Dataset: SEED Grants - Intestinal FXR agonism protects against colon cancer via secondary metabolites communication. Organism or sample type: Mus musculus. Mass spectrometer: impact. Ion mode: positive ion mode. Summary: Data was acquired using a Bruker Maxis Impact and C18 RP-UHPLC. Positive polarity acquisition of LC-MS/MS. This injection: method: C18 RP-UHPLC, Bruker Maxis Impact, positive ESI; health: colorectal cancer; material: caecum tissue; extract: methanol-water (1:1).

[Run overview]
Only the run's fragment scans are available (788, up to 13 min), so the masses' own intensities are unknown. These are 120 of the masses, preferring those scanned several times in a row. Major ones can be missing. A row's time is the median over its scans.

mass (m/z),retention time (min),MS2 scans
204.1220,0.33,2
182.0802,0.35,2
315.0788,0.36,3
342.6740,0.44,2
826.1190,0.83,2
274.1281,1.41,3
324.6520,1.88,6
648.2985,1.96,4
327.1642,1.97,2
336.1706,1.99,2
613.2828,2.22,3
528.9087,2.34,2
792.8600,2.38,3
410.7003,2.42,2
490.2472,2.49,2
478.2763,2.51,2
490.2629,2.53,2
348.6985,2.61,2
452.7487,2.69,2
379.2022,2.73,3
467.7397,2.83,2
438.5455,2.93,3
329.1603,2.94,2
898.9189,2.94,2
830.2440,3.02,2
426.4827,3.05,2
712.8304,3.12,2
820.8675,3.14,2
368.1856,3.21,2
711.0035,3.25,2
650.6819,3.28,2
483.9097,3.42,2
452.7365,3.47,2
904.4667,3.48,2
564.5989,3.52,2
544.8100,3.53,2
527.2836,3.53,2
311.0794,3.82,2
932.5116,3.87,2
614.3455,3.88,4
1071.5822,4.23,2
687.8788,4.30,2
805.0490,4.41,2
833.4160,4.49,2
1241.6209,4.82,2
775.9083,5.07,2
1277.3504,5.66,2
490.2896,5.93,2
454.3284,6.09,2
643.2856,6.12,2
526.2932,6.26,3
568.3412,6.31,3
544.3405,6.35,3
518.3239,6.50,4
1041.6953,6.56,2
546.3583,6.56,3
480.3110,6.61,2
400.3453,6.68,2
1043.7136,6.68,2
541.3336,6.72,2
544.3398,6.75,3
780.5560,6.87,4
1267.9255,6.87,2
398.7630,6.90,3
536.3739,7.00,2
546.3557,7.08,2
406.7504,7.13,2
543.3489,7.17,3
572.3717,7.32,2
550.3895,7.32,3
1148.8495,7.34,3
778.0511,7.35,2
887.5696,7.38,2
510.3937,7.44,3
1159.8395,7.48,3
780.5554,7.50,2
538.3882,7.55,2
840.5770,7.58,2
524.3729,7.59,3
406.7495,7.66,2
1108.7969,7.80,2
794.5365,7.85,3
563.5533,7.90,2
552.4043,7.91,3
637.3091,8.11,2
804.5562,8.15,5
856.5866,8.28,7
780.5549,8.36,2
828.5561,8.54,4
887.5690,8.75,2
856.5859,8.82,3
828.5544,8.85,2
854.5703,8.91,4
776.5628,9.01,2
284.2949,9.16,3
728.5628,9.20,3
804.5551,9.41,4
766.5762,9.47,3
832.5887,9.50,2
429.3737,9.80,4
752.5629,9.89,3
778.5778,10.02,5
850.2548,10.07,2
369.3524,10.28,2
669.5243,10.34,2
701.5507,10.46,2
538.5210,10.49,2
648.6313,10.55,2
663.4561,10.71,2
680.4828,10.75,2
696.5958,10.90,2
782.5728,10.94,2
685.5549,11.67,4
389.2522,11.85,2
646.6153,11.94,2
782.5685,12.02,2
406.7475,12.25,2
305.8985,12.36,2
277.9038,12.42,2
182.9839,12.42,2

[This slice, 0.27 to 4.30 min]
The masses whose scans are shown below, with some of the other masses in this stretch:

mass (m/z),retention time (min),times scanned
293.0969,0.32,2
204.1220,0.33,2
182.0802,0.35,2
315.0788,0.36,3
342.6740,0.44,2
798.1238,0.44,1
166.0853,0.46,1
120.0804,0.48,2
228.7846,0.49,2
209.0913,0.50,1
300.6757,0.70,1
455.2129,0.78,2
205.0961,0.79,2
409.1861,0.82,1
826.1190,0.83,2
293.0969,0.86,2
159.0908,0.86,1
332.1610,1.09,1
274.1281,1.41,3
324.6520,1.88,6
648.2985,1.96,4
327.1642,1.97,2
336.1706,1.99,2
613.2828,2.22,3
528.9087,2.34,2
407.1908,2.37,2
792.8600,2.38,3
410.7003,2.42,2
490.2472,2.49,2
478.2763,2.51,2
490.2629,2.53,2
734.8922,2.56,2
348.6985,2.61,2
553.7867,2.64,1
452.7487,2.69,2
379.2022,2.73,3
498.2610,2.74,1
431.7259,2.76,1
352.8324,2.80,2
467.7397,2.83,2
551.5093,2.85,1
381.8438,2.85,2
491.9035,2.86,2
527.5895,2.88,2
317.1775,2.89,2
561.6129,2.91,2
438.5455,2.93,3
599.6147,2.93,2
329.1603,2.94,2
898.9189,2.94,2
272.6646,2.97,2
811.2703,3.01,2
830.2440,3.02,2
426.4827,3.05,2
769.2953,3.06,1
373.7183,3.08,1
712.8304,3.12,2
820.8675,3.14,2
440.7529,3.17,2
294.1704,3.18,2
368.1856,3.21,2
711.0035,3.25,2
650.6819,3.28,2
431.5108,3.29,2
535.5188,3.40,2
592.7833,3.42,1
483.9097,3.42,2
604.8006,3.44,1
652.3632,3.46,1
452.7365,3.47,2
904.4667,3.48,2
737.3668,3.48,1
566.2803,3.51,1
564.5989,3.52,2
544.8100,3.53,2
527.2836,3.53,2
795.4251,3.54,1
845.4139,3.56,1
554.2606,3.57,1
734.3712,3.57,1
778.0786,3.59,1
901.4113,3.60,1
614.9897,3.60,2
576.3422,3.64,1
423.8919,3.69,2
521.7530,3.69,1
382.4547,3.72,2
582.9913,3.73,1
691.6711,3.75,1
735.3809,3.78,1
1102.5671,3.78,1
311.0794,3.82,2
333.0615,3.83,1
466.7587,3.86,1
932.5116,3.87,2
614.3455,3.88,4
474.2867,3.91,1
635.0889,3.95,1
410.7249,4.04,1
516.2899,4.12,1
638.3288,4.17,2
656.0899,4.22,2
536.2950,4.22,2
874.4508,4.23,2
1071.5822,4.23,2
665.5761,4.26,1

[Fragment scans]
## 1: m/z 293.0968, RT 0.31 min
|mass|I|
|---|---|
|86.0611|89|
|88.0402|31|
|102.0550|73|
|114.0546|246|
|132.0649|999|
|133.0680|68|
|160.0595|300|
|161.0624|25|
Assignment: Putatively EDTA (C10H16N2O8, [M+H]+): O=C(O)CN(CCN(CC(=O)O)CC(=O)O)CC(=O)O. Compound class: Organic acids and derivatives > Carboxylic acids and derivatives.
Annotated peaks: 160.0595 = C6H10NO4+ (piece *CCN(CC(=O)O)CC(=O)O); 132.0649 = C5H10NO3+ (loss of C5H7NO5); 114.0546 = C5H8NO2+ (loss of C5H9NO6); 102.0550 = C4H8NO2+ (loss of C6H9NO6); 88.0402 = C3H6NO2+; 86.0611 = C4H8NO+

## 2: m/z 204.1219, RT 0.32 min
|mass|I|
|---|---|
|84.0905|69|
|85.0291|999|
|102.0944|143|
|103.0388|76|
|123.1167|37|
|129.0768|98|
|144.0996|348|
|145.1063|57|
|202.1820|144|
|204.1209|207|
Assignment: Tentatively Acetylcarnitine, CC(=O)OC(CC(=O)O)C[N+](C)(C)C or a related isomer (C9H18NO4, [M]+). This scan alone may not settle the call. (p = 0.60).
Annotated peaks: 103.0388 = C4H7O3+ (loss of C5H11NO); 85.0291 = C4H5O2+ (loss of C5H13NO2)

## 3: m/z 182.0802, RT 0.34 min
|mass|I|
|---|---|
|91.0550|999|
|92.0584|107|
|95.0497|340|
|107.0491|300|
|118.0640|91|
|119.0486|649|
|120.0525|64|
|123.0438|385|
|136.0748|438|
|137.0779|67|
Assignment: Tyrosine, C9H11NO3, [M+H]+, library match (level 2). SMILES C(=O)(O)C(N)Cc1ccc(O)cc1 Could also be 3-Hydroxyphenylalanine (NC(Cc1cccc(O)c1)C(=O)O). Compound class: Organic acids and derivatives > Carboxylic acids and derivatives.
Annotated peaks: 136.0748 = C8H10NO+ (loss of CH2O2); 123.0438 = C7H7O2+ (loss of C2H5NO); 119.0486 = C8H7O+ (loss of CH5NO2); 107.0491 = C7H7O+ (loss of C2H5NO2); 95.0497 = C6H7O+ (loss of C3H5NO2); 91.0550 = C7H7+ (loss of C2H5NO3)

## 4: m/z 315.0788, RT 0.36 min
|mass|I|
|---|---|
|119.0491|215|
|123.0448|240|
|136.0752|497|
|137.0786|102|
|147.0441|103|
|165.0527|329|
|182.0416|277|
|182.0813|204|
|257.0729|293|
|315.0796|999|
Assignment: Comes out with scan 1, and the two masses fit one molecule, C10H16N2O8, as [M+H]+ there and [M+Na]+ here. [M+Na]+ of C10H16N2O8; best candidate, uncertain: EDTA, O=C(O)CN(CCN(CC(=O)O)CC(=O)O)CC(=O)O. (p = 0.67).
Annotated peaks: 315.0796 = precursor; 257.0729 = C8H14N2NaO6+ (loss of C2H2O2); 182.0813 = C9H12NO3+ (loss of CH4NNaO5); 182.0416 = C6H9NNaO4+ (loss of C4H7NO4); 147.0441 = C9H7O2+; 136.0752 = C8H10NO+ (loss of C2H6NNaO7); 123.0448 = C7H7O2+ (loss of C3H9N2NaO6); 119.0491 = C8H7O+
Ranked candidates for C10H16N2O8 [M+Na]+: 0.67 EDTA, O=C(O)CN(CCN(CC(=O)O)CC(=O)O)CC(=O)O; 0.33 none of these

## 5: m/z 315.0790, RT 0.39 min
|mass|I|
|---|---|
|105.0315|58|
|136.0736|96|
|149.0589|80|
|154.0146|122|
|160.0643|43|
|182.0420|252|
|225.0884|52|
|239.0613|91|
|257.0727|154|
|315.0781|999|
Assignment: Appears at about the same time as scan 1, and the two masses fit one molecule, C10H16N2O8, as [M+H]+ there and [M+Na]+ here. [M+Na]+ of C10H16N2O8; best candidate, uncertain: EDTA, O=C(O)CN(CCN(CC(=O)O)CC(=O)O)CC(=O)O. (p = 0.58). Likely class: Carboxylic acids and derivatives.
Annotated peaks: 315.0781 = precursor; 257.0727 = C8H14N2NaO6+ (loss of C2H2O2); 239.0613 = C8H12N2NaO5+ (loss of C2H4O3); 182.0420 = C6H9NNaO4+ (loss of C4H7NO4); 154.0146 = C6H4NO4+; 136.0736 = C6H11NNaO+ (loss of C4H5NO7)
Ranked candidates for C10H16N2O8 [M+Na]+: 0.58 EDTA, O=C(O)CN(CCN(CC(=O)O)CC(=O)O)CC(=O)O; 0.42 none of these

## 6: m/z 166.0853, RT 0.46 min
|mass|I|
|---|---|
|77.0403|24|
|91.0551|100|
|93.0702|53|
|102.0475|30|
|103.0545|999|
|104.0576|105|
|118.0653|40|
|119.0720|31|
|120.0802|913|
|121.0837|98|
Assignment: Phenylalanine, C9H11NO2, [M+H]+, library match (level 2). SMILES NC(Cc1ccccc1)C(=O)O. (Carboxylic acids and derivatives).
Annotated peaks: 120.0802 = C8H10N+ phenylalanine immonium; 103.0545 = C8H7+ (loss of CH5NO2); 93.0702 = C7H9+ (piece *Cc1ccccc1); 91.0551 = C7H7+ benzyl/tropylium

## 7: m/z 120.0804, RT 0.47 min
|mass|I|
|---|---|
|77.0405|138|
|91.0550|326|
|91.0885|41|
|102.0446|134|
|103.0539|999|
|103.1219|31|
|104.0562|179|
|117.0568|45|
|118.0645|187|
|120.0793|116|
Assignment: Ion formula C8H10N+; adduct and structure open. (p = 1.00).
Annotated peaks: 120.0793 = precursor; 103.0539 = C8H7+ (loss of NH3); 91.0550 = C7H7+ (loss of CH3N)

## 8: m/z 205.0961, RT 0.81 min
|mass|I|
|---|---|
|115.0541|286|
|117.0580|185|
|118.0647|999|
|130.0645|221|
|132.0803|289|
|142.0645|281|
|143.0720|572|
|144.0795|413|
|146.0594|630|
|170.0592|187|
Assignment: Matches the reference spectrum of Tryptophan. Formula C11H12N2O2, ion [M+H]+, structure c1ccc2[nH]cc(CC(N)C(=O)O)c2c1. (Indoles and derivatives).
Annotated peaks: 170.0592 = C11H8NO+ (loss of H2O + NH3); 146.0594 = C9H8NO+ (loss of C2H5NO); 144.0795 = C10H10N+ (loss of CH3NO2); 142.0645 = C10H8N+ (loss of CH5NO2); 132.0803 = C9H10N+ (piece *Cc1c[nH]c2ccccc12); 130.0645 = C9H8N+ indolylmethyl (quinolinium); 118.0647 = C8H8N+ (piece *c1c[nH]c2ccccc12); 115.0541 = C9H7+ (loss of C2H6N2O2)

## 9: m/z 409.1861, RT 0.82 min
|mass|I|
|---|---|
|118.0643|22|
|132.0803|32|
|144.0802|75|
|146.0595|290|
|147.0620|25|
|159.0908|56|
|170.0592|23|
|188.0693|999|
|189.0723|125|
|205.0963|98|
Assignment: Ion formula C22H25N4O4+; adduct and structure open. (p = 0.99). Likely class: Indoles and derivatives.
Annotated peaks: 205.0963 = C11H13N2O2+; 188.0693 = C11H10NO2+; 159.0908 = C10H11N2+; 146.0595 = C9H8NO+; 144.0802 = C10H10N+

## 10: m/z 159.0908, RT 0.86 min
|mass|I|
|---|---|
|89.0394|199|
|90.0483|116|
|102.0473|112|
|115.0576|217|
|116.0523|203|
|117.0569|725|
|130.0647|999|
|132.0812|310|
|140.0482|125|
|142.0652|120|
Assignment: Likely formula C10H10N2 ([M+H]+, ion C10H11N2+). (p = 0.92). Likely class: Indoles and derivatives.
Annotated peaks: 142.0652 = C10H8N+ (loss of NH3); 132.0812 = C9H10N+ (loss of HCN); 130.0647 = C9H8N+ (loss of CH3N); 89.0394 = C7H5+ (loss of C3H6N2)
Ranked candidates for C10H10N2 [M+H]+: 0.39 1,2,3,4-tetrahydropyrrolo[2,3-b]indole, c1ccc2c3c([nH]c2c1)NCC3; 0.10 3-(aziridin-2-yl)-1H-indole, c1ccc2c(C3CN3)c[nH]c2c1; 0.06 2-(1H-indol-3-yl)ethanimine, N=CCc1c[nH]c2ccccc12; 0.45 none of these

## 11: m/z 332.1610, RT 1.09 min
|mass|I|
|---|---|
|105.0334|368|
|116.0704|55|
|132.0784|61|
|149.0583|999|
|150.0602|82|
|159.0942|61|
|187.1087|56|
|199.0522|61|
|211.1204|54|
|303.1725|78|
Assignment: Best ion formula, uncertain: C16H27ClNO4+. This spectrum alone may not be enough to confirm it. (p = 0.68).
Annotated peaks: 199.0522 = C10H12ClO2+ (loss of C6H15NO2); 159.0942 = C9H16Cl+ (loss of C7H11NO4); 149.0583 = C9H9O2+; 105.0334 = C7H5O+
Ranked candidates for C16H23ClO4 [M+NH4]+: 0.14 O=C(OCCOCCOCCCCCCl)c1ccccc1 (in silico); 0.86 none of these

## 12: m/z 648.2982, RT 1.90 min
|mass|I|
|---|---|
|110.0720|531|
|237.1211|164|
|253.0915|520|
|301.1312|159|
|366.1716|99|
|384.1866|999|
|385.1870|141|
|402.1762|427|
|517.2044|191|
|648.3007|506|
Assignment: Likely formula C29H41N7O10 ([M+H]+, ion C29H42N7O10+). (p = 0.85). Likely class: Polypeptides.
Annotated peaks: 648.3007 = precursor; 110.0720 = C5H8N3+

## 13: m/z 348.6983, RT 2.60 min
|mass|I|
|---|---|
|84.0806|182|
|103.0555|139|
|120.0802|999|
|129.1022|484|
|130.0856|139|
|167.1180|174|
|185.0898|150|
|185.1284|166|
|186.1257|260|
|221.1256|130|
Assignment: Small ions: 84.0806 C5H10N+.

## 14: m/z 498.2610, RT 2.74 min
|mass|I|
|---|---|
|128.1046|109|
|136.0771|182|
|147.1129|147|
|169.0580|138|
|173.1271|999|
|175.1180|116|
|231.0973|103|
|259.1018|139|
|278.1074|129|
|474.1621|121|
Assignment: No annotation.

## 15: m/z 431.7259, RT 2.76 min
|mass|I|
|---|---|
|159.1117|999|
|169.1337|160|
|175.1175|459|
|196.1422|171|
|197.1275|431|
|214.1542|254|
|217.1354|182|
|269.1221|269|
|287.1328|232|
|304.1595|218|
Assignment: Unassigned.

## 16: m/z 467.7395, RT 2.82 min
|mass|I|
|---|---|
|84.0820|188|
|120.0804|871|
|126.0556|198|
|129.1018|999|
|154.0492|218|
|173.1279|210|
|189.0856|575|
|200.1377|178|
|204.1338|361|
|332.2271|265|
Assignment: Small ions: 84.0820 C5H10N+.

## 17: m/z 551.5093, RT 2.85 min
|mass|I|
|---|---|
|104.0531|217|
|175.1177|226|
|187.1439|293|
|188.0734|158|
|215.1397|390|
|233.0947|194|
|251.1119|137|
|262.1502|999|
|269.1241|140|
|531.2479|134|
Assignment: Not annotated.

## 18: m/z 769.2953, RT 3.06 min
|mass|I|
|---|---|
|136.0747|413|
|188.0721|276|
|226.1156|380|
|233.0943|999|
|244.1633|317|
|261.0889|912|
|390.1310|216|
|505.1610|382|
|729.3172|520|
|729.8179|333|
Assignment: Not annotated.

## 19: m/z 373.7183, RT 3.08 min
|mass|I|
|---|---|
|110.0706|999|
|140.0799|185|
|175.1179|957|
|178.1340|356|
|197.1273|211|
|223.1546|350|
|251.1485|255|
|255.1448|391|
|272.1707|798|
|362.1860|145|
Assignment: No annotation.

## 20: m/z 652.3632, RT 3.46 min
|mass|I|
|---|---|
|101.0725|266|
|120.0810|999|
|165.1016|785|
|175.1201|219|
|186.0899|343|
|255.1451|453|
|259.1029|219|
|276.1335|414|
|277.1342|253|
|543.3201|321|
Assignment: Small ions: 101.0725 C4H9N2O+.

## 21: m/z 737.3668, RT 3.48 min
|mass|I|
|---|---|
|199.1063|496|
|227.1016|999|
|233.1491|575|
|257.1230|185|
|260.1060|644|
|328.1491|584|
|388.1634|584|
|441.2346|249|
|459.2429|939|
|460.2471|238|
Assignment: Unknown.

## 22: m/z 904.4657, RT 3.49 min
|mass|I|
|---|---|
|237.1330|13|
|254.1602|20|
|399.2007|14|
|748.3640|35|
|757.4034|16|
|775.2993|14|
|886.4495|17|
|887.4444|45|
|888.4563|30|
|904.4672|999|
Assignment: Tentatively [des-Arg(9)]-bradykinin, N=C(N)NCCCC(N)C(=O)N1CCCC1C(=O)N1CCCC1C(=O)NCC(=O)NC(Cc1ccccc1)C(=O)NC(CO)C(=O)N1CCCC1C(=O)NC(Cc1ccccc1)C(=O)O or a related isomer (C44H61N11O10, [M+H]+). This scan alone may not settle the call. (p = 0.50).
Annotated peaks: 904.4672 = precursor; 887.4444 = C44H59N10O10+ (loss of NH3); 886.4495 = C44H60N11O9+ (loss of H2O)
Ranked candidates for C44H61N11O10 [M+H]+: 0.27 [des-Arg(9)]-bradykinin, N=C(N)NCCCC(N)C(=O)N1CCCC1C(=O)N1CCCC1C(=O)NCC(=O)NC(Cc1ccccc1)C(=O)NC(CO)C(=O)N1CCCC1C(=O)NC(Cc1ccccc1)C(=O)O; 0.73 none of these

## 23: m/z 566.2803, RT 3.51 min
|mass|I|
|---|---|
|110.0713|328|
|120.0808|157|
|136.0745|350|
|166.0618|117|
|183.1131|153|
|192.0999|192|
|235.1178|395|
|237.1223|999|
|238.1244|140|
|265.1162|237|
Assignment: Tentative formulas, best first: C25H44NO13+, score 0.31.

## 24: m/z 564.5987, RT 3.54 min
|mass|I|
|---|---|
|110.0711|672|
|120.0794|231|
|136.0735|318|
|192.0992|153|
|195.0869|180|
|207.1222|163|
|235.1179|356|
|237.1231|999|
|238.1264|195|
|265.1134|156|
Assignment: Unassigned.

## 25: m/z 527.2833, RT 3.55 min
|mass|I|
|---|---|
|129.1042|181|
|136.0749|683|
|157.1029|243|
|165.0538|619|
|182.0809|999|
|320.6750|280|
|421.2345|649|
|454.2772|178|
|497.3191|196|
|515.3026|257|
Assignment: Not annotated.

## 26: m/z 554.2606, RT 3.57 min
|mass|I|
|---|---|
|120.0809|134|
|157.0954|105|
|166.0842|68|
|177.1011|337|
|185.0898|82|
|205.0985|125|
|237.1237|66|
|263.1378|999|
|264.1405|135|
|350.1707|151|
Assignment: [M+H]+ of C28H35N5O7; probably NCC(=O)NC(Cc1ccccc1)C(=O)NC(CO)C(=O)N1CCCC1C(=O)NC(Cc1ccccc1)C(=O)O or a near isomer. (p = 0.72). Likely class: Polypeptides.
Annotated peaks: 237.1237 = C12H17N2O3+; 205.0985 = C11H13N2O2+; 177.1011 = C10H13N2O+; 120.0809 = C8H10N+

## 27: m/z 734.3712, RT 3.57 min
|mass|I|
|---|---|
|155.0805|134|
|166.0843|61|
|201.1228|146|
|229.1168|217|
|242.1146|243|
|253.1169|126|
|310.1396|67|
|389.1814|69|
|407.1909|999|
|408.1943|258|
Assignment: Best ion formula, uncertain: C34H52N7O11+. (p = 0.59).
Annotated peaks: 201.1228 = C9H17N2O3+; 155.0805 = C7H11N2O2+

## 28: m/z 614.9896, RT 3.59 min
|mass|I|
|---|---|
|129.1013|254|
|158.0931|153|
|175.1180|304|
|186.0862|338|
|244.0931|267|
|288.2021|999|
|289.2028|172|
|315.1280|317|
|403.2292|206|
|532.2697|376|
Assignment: No confident match or formula.

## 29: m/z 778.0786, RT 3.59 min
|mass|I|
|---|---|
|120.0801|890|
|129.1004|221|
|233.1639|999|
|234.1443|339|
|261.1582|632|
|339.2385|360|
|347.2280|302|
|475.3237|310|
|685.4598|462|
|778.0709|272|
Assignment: Unassigned.

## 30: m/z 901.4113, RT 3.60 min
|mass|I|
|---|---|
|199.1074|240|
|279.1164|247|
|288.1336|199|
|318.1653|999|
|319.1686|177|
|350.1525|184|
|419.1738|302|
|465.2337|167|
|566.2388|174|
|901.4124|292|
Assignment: Best ion formula, uncertain: C42H61N8O12S+. (p = 0.58)

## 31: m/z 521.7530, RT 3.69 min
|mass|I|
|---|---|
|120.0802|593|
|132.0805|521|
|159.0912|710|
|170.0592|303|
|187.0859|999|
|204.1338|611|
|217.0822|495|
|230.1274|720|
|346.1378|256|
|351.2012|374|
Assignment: No confident match or formula.

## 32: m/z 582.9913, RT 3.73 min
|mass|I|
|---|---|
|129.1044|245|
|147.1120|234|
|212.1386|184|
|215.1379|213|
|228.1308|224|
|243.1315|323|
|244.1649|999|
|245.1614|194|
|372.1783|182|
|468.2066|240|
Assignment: Not annotated.

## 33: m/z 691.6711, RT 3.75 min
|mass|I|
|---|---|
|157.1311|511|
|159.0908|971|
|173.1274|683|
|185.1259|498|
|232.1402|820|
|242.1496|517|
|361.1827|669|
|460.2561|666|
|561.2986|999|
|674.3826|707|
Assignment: Unassigned.

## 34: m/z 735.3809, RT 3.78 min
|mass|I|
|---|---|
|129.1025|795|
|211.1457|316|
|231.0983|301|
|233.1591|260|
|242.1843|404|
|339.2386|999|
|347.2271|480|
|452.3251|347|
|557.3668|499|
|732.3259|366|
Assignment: Unknown.

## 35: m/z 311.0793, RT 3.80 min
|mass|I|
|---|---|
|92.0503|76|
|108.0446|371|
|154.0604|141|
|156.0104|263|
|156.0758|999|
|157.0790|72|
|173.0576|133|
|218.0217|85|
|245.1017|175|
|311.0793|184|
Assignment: [M+H]+ of C12H14N4O4S, probably Sulfadimethoxine, COc1cc(NS(=O)(=O)c2ccc(N)cc2)nc(OC)n1. (p = 0.70). Likely class: Benzene and substituted derivatives. This scan alone may not settle the call.
Annotated peaks: 311.0793 = precursor; 245.1017 = C12H13N4O2+ (loss of H2O2S); 156.0758 = C6H10N3O2+ (piece *Nc1cc(OC)nc(OC)n1); 156.0104 = C6H6NO2S+ (piece *S(=O)(=O)c1ccc(N)cc1); 154.0604 = C6H8N3O2+ (piece *Nc1cc(OC)nc(OC)n1); 108.0446 = C6H6NO+; 92.0503 = C6H6N+ (piece *c1ccc(N)cc1)
Ranked candidates for C12H14N4O4S [M+H]+: 0.70 Sulfadimethoxine, COc1cc(NS(=O)(=O)c2ccc(N)cc2)nc(OC)n1; 0.07 Sulfadoxine, COc1ncnc(NS(=O)(=O)c2ccc(N)cc2)c1OC; 0.05 sulphamoprine, COc1cc(OC)nc(NS(=O)(=O)c2ccc(N)cc2)n1; 0.18 none of these

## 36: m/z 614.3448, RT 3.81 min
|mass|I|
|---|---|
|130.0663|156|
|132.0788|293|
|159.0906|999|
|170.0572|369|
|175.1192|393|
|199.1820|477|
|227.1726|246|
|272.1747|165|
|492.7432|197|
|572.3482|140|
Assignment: No confident match or formula.

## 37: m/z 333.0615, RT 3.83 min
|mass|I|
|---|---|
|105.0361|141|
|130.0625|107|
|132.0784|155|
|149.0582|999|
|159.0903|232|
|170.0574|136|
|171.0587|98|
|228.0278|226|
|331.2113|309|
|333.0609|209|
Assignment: Appears at about the same time as scan 35, and the two masses fit one molecule, C12H14N4O4S, as [M+H]+ there and [M+Na]+ here. [M+Na]+ of C12H14N4O4S; best candidate, uncertain: Sulfadimethoxine, COc1cc(NS(=O)(=O)c2ccc(N)cc2)nc(OC)n1. This ion alone may not settle the call. (p = 0.51).
Annotated peaks: 333.0609 = precursor; 171.0587 = C7H11N2OS+ (loss of C5H3N2NaO3); 105.0361 = C4H9OS+

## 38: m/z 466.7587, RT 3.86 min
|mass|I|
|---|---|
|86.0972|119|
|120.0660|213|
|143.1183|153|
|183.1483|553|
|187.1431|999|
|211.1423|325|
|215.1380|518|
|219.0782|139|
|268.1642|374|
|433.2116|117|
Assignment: Small ions: 86.0972 C5H12N+.

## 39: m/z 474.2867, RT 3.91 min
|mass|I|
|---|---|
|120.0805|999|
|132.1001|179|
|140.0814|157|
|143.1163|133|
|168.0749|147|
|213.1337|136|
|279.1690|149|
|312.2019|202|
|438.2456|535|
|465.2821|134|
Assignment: Unknown.

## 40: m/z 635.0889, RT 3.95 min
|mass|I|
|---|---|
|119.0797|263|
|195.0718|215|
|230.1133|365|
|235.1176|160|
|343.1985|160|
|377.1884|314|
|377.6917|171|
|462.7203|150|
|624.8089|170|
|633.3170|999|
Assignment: Small ions: 119.0797 C4H11N2O2+.

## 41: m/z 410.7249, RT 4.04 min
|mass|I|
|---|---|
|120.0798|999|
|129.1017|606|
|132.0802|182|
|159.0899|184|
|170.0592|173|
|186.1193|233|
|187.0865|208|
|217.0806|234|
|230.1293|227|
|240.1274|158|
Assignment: Unassigned.

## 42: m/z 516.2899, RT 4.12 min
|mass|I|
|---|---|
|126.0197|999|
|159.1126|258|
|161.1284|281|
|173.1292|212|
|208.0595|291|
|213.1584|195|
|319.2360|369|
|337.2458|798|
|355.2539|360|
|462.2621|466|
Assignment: Best ion formula, uncertain: C26H44NO7S+. The selected precursor is its M+2 isotope peak. (p = 0.59)

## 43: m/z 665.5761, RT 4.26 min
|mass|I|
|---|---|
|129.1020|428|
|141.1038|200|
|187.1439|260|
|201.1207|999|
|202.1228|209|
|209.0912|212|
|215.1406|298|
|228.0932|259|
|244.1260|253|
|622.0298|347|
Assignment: Small ions: 141.1038 C7H13N2O+.

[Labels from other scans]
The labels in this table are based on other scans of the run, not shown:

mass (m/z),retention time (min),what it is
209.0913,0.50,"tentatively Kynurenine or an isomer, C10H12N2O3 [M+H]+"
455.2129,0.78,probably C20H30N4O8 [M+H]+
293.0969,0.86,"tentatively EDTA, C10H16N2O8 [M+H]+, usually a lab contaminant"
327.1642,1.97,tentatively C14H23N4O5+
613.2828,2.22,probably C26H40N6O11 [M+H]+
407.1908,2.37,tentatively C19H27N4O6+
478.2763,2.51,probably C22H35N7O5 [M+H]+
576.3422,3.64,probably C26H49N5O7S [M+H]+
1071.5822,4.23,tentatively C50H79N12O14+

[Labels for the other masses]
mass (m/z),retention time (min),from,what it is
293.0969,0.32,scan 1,"putatively EDTA, C10H16N2O8 [M+H]+, usually a lab contaminant"
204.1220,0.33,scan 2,"tentatively Acetylcarnitine or an isomer, C9H18NO4 [M]+"
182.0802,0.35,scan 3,"putatively Tyrosine or an isomer, C9H11NO3 [M+H]+"
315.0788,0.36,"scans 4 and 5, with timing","probably [M+Na]+ of the molecule that gives 293.0969 (putatively EDTA), usually a lab contaminant"
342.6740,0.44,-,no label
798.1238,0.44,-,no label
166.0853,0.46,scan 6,"putatively Phenylalanine, C9H11NO2 [M+H]+"
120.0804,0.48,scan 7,C8H10N+
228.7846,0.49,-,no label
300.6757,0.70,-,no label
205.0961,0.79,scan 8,"putatively Tryptophan, C11H12N2O2 [M+H]+"
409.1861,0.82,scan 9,C22H25N4O4+
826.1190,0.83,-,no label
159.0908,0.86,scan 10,probably C10H10N2 [M+H]+
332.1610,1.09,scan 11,tentatively C16H27ClNO4+
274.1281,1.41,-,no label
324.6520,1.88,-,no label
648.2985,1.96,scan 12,probably C29H41N7O10 [M+H]+
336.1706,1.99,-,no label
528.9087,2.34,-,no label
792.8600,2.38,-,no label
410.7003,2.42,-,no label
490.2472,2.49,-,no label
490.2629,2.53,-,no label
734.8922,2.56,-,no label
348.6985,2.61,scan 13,no label
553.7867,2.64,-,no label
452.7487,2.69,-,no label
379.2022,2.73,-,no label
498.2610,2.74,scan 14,no label
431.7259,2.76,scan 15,no label
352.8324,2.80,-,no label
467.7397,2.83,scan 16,no label
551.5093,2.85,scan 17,no label
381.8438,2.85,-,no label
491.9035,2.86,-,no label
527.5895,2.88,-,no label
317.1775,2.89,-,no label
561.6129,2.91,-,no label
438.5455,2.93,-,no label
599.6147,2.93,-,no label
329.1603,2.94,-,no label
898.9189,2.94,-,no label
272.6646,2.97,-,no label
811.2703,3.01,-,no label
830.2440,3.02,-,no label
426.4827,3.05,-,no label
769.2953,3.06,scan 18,no label
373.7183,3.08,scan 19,no label
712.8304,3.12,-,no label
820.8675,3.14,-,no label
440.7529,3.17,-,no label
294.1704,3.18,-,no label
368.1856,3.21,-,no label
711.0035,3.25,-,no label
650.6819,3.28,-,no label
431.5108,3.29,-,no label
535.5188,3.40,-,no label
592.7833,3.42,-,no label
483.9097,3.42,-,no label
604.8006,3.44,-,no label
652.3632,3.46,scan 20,no label
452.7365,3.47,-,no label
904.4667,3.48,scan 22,"tentatively [des-Arg(9)]-bradykinin or an isomer, C44H61N11O10 [M+H]+"
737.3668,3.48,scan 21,no label
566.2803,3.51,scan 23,no label
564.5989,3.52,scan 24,no label
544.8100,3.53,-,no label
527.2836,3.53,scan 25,no label
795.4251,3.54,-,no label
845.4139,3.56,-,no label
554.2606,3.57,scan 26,"likely NCC(=O)NC(Cc1ccccc1)C(=O)NC(CO)C(=O)N1CCCC1C(=O)NC(Cc1ccccc1)C(=O)O or an isomer, C28H35N5O7 [M+H]+"
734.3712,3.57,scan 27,tentatively C34H52N7O11+
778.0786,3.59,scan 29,no label
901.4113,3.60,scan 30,tentatively C42H61N8O12S+
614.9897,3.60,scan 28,no label
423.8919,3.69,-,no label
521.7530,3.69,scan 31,no label
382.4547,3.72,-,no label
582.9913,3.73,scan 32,no label
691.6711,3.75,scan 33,no label
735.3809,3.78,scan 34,no label
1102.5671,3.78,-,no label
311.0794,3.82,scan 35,"likely Sulfadimethoxine, C12H14N4O4S [M+H]+, often an added standard"
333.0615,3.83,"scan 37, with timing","probably [M+Na]+ of the molecule that gives 311.0794 (likely Sulfadimethoxine), often an added standard"
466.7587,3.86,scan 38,no label
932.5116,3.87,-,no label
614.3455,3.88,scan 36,no label
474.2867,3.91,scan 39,no label
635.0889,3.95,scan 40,no label
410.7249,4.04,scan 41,no label
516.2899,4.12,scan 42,perhaps an isotope peak of C26H44NO7S+
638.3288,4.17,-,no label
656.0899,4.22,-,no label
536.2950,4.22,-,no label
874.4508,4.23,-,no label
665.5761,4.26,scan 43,no label

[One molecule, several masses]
- At 0.32 min, 2 masses probably come from one molecule, putatively EDTA (C10H16N2O8), usually a lab contaminant: 293.0969 [M+H]+ and 315.0788 [M+Na]+.
- At 3.82 min, 2 masses probably come from one molecule, likely Sulfadimethoxine (C12H14N4O4S), often an added standard: 311.0794 [M+H]+ and 333.0615 [M+Na]+.